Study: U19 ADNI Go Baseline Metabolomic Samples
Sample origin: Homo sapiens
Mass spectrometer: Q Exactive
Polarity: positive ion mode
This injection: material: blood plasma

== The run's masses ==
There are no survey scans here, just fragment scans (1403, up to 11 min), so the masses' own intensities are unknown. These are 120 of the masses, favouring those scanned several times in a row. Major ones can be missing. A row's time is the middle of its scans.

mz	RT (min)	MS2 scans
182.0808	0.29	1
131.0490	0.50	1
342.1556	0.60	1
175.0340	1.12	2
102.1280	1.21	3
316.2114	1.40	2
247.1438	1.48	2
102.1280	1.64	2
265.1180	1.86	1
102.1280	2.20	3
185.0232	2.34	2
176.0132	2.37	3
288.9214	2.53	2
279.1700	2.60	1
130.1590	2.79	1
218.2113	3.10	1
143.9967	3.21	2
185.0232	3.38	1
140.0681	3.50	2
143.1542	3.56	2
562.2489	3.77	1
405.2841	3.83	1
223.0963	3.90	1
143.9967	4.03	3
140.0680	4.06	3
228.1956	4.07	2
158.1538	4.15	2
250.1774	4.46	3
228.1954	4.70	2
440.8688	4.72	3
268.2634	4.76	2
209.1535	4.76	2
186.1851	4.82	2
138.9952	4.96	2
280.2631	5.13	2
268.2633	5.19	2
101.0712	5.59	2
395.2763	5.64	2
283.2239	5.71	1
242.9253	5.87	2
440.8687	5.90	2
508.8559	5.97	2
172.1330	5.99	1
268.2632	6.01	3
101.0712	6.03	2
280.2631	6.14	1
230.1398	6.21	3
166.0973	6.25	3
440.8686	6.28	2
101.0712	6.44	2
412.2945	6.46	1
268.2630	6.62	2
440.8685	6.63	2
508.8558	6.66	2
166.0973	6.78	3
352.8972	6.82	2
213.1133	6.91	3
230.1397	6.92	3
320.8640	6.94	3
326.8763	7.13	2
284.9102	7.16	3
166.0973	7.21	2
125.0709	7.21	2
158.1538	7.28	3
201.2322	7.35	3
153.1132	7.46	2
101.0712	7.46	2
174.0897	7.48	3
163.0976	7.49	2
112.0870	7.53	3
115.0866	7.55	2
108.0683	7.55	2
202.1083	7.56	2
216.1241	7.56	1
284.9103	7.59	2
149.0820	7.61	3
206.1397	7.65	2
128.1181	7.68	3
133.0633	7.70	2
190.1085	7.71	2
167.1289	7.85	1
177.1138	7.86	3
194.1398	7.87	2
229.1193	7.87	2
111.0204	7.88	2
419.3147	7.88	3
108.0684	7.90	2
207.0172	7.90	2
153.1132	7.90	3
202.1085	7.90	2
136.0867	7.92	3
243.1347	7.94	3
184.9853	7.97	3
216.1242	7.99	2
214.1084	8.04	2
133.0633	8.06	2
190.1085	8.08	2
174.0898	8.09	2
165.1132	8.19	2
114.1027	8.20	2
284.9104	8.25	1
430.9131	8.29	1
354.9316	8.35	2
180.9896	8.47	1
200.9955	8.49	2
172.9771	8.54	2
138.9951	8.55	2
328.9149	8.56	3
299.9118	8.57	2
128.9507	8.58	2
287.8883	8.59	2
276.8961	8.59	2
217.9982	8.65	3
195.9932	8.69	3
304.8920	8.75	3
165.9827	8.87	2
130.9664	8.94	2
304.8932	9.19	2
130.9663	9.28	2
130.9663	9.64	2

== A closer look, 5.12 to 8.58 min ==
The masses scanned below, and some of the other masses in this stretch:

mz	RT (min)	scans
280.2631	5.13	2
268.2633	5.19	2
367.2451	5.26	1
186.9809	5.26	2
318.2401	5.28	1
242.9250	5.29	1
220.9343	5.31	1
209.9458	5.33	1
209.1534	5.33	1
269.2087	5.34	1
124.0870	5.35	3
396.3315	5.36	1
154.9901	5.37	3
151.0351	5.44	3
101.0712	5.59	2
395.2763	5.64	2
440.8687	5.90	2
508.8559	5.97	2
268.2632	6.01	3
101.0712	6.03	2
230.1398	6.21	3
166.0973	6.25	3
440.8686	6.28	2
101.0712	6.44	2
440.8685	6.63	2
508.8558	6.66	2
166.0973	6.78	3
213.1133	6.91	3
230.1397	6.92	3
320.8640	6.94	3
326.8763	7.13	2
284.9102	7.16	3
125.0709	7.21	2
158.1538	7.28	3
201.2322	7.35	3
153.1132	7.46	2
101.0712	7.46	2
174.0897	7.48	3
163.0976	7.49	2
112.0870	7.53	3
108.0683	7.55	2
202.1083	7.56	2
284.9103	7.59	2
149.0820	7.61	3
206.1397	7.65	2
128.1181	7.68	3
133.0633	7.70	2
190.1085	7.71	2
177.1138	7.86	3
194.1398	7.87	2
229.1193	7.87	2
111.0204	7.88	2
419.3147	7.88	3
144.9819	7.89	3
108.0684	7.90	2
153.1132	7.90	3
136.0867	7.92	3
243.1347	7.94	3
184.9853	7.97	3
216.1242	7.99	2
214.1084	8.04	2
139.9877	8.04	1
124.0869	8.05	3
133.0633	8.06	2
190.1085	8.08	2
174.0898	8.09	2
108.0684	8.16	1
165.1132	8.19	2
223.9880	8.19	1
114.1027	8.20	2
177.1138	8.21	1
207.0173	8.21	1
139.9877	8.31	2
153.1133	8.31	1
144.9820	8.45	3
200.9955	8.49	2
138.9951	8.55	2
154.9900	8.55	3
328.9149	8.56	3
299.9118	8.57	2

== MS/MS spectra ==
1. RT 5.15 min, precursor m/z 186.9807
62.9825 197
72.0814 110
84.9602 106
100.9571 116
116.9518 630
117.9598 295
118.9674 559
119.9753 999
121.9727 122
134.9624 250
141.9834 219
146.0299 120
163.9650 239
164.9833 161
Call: Likely inorganic or metal-containing ion.

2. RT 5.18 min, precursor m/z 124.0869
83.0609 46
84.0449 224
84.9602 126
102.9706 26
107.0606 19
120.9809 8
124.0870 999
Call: Best ion formula, uncertain: C6H10N3+.

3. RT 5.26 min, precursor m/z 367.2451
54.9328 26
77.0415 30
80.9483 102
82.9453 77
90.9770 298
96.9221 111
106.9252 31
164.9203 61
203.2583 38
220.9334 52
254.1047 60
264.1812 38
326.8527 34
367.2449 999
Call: The ion is C19H36NaO5+. Another ion of the same compound would help confirm this.

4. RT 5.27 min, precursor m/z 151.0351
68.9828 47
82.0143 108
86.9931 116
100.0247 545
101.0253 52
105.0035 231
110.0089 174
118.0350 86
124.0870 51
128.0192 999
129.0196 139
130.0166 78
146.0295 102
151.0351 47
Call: Likely magnesium adduct ion: MgC5H7N2O2+.

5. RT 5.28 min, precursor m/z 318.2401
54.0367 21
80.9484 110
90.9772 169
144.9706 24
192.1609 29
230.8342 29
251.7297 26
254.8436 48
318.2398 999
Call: The ion is C18H33NNaO2+. Another ion of the same compound would help confirm this.

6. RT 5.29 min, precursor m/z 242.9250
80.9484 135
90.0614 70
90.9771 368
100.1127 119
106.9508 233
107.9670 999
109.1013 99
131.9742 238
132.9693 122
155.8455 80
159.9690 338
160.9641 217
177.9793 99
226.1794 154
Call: Likely inorganic or metal-containing ion.

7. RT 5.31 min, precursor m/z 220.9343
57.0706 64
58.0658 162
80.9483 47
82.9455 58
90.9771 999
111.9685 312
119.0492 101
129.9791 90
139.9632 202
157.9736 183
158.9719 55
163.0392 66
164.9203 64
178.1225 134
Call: Likely inorganic or metal-containing ion.

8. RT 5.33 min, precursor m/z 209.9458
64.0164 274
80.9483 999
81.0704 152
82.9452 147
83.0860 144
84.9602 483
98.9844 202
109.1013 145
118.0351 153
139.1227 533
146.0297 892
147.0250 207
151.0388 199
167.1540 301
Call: Unknown.

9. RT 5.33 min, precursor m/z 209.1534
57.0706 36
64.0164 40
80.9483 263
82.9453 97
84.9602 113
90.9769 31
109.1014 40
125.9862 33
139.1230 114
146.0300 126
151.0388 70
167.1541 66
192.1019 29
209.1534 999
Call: The ion is C13H21O2+. A better scan would help confirm this.

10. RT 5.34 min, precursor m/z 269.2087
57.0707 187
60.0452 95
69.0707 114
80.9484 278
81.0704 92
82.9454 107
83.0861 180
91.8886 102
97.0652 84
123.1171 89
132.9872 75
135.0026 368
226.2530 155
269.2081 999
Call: Best ion formula, uncertain: C14H30NaO3+. Another ion of the same compound would help confirm this.

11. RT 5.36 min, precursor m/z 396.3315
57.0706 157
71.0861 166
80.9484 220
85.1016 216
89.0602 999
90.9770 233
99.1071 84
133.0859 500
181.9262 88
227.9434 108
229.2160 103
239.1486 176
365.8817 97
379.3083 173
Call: Tentatively 2-[2-[2-[2-(2-decoxyethoxy)ethoxy]ethoxy]ethoxy]ethanol, CCCCCCCCCCOCCOCCOCCOCCOCCO or a related isomer (C20H42O6, [M+NH4]+). Likely class: Organooxygen compounds. A better scan would help confirm this.
Assigned peaks:
57.0706 C4H9+
71.0861 C5H11+
85.1016 C6H13+
89.0602 C4H9O2+
133.0859 C6H13O3+
239.1486 C10H23O6+

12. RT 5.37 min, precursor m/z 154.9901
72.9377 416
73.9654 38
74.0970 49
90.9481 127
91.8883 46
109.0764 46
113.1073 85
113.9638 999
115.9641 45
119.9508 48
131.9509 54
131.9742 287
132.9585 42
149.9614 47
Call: Likely inorganic or metal-containing ion.

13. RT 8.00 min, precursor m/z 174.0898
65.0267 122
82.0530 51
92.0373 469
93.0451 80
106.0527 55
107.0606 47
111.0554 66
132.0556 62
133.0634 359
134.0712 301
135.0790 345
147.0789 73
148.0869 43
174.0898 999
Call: Neutral losses: HCN to 147.0789. Low-mass fragments fit 134.0712 C7H8N3+, 132.0556 C7H6N3+, 107.0606 C6H7N2+.

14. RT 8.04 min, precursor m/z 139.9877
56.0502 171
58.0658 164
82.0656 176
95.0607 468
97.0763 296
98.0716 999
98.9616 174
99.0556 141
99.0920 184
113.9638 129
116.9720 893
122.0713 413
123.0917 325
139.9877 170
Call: Likely inorganic or metal-containing ion. A better scan would help confirm this.

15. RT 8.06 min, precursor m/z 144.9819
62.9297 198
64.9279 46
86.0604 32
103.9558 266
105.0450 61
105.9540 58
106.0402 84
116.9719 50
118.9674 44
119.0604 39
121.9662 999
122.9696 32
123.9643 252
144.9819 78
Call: Likely inorganic or metal-containing ion.

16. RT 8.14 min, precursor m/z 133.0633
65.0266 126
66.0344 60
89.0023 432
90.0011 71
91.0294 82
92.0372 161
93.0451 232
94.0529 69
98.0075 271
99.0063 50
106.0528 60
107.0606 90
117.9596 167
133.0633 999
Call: Neutral losses: HCN to 106.0528. Low-mass fragments fit 93.0451 C5H5N2+, 91.0294 C5H3N2+.

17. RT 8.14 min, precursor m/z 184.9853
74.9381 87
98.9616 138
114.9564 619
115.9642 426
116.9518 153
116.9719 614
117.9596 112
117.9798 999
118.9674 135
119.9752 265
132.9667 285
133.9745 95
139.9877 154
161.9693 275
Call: Likely inorganic or metal-containing ion.

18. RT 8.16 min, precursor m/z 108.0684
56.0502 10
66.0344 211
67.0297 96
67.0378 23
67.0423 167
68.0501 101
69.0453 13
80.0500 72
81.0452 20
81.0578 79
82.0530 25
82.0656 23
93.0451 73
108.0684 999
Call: Neutral losses: HCN to 81.0578. Low-mass fragments fit 93.0451 C5H5N2+, 81.0452 C4H5N2+, 80.0500 C5H6N+.

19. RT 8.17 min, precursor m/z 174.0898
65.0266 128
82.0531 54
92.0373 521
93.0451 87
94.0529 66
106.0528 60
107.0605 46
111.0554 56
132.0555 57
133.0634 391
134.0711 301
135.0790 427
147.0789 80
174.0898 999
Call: Neutral losses: HCN to 147.0789. Low-mass fragments fit 134.0711 C7H8N3+, 132.0555 C7H6N3+, 107.0605 C6H7N2+.

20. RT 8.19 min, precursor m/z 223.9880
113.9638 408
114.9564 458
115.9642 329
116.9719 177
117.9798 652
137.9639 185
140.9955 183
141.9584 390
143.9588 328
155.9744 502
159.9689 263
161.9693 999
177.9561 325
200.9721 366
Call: Likely inorganic or metal-containing ion.

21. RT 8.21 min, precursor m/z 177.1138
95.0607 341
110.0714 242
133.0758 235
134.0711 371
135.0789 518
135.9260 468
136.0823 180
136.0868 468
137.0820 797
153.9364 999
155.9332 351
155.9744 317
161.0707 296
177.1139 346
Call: Best ion formula, uncertain: C9H13N4+. A better scan would help confirm this.
Assigned peaks:
95.0607 C5H7N2+ (loss of C4H6N2)
110.0714 C5H8N3+ (loss of C4H5N)
133.0758 C8H9N2+ (loss of CH4N2)
134.0711 C7H8N3+ (loss of C2H5N)
135.0789 C7H9N3+•
136.0868 C7H10N3+ (loss of C2H3N)
137.0820 C6H9N4+ (loss of C3H4)
177.1139 precursor

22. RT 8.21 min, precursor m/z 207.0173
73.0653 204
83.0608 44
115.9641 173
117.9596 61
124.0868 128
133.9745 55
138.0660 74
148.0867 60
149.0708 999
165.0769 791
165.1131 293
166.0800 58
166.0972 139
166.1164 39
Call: Likely inorganic or metal-containing ion. A better scan would help confirm this.

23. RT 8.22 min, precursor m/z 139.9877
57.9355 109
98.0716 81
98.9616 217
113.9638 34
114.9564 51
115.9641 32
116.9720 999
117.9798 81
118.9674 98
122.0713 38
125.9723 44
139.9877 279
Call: Likely inorganic or metal-containing ion.

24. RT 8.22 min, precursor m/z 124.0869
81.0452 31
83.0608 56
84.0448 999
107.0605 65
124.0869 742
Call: Ion C6H10N3+, likely [M+H]+ of C6H9N3; structure open. Much of the strong signal is not assigned to this ion.

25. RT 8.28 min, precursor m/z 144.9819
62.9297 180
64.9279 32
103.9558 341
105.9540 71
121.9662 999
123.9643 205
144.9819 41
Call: Likely inorganic or metal-containing ion.

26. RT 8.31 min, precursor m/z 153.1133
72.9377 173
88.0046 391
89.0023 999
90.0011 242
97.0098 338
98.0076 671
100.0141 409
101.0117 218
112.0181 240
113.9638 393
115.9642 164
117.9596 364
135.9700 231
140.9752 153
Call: The ion is C7H13N4+. A better scan would help confirm this. Much of the strong signal is not assigned to this ion.

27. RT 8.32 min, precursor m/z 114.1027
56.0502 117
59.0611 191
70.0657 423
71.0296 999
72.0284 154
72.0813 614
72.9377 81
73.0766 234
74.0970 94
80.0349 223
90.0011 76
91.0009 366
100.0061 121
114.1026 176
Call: The ion is C5H12N3+. A better scan would help confirm this.

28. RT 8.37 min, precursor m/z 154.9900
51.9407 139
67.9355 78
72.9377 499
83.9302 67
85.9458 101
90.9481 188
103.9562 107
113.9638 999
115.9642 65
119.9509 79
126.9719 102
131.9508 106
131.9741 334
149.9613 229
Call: Likely inorganic or metal-containing ion.

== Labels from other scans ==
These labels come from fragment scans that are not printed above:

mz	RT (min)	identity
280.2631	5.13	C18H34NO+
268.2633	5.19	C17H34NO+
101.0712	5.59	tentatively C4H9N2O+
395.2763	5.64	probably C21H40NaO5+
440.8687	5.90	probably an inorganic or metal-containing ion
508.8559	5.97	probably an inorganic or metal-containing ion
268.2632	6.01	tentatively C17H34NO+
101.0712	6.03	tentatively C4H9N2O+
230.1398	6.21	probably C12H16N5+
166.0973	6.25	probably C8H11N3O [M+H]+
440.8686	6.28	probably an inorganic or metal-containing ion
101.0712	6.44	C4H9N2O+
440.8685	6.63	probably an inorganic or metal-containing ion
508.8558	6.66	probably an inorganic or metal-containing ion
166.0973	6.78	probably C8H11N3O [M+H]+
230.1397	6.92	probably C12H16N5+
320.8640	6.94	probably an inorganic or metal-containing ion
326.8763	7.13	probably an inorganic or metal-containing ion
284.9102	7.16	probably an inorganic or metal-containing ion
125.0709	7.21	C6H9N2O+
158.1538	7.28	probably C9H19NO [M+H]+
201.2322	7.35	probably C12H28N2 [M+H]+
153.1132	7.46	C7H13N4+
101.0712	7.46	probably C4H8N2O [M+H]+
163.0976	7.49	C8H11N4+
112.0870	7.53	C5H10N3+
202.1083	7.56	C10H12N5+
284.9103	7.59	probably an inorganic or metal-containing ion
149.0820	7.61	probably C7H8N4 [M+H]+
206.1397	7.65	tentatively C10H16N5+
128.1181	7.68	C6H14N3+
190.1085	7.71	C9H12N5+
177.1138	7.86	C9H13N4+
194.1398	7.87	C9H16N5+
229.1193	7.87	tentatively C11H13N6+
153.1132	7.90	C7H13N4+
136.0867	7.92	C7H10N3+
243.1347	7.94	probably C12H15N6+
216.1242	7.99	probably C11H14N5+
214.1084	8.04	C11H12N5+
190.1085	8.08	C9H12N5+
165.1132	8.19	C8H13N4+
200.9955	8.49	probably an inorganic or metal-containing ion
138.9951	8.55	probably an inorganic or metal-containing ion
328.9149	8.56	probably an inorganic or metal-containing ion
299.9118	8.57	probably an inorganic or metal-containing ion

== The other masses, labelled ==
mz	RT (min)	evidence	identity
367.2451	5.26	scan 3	probably C19H36NaO5+
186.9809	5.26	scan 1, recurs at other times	probably an inorganic or metal-containing ion (perhaps background, or a peak's tail)
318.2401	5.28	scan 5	probably C18H33NNaO2+
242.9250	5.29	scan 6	probably an inorganic or metal-containing ion
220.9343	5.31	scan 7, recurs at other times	probably an inorganic or metal-containing ion (perhaps background, or a peak's tail)
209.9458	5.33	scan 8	unknown
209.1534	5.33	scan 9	probably C13H21O2+
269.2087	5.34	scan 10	tentatively C14H30NaO3+
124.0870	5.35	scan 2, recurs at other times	tentatively C6H10N3+ (perhaps background, or a peak's tail)
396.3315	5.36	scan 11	tentatively 2-[2-[2-[2-(2-decoxyethoxy)ethoxy]ethoxy]ethoxy]ethanol or an isomer, C20H42O6 [M+NH4]+, usually a lab contaminant
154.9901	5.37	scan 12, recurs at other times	probably an inorganic or metal-containing ion (perhaps background, or a peak's tail)
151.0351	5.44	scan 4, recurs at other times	probably a magnesium adduct ion (perhaps background, or a peak's tail)
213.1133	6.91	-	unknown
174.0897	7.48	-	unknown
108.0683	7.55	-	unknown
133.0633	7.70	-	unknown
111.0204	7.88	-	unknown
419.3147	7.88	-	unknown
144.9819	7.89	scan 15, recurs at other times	probably an inorganic or metal-containing ion (perhaps background, or a peak's tail)
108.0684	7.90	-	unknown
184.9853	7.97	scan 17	probably an inorganic or metal-containing ion
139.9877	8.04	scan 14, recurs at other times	probably an inorganic or metal-containing ion (perhaps background, or a peak's tail)
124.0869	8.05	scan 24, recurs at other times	probably C6H9N3 [M+H]+ (the spectrum may be mixed) (perhaps background, or a peak's tail)
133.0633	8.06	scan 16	unknown
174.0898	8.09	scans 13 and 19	unknown
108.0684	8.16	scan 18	unknown
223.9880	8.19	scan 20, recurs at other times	probably an inorganic or metal-containing ion (perhaps background, or a peak's tail)
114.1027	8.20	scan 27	probably C5H12N3+
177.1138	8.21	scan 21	tentatively C9H13N4+
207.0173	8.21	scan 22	probably an inorganic or metal-containing ion
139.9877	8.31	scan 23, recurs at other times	probably an inorganic or metal-containing ion (perhaps background, or a peak's tail)
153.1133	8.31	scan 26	probably C7H13N4+ (the spectrum may be mixed)
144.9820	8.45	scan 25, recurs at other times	probably an inorganic or metal-containing ion (perhaps background, or a peak's tail)
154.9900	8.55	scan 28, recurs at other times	probably an inorganic or metal-containing ion (perhaps background, or a peak's tail)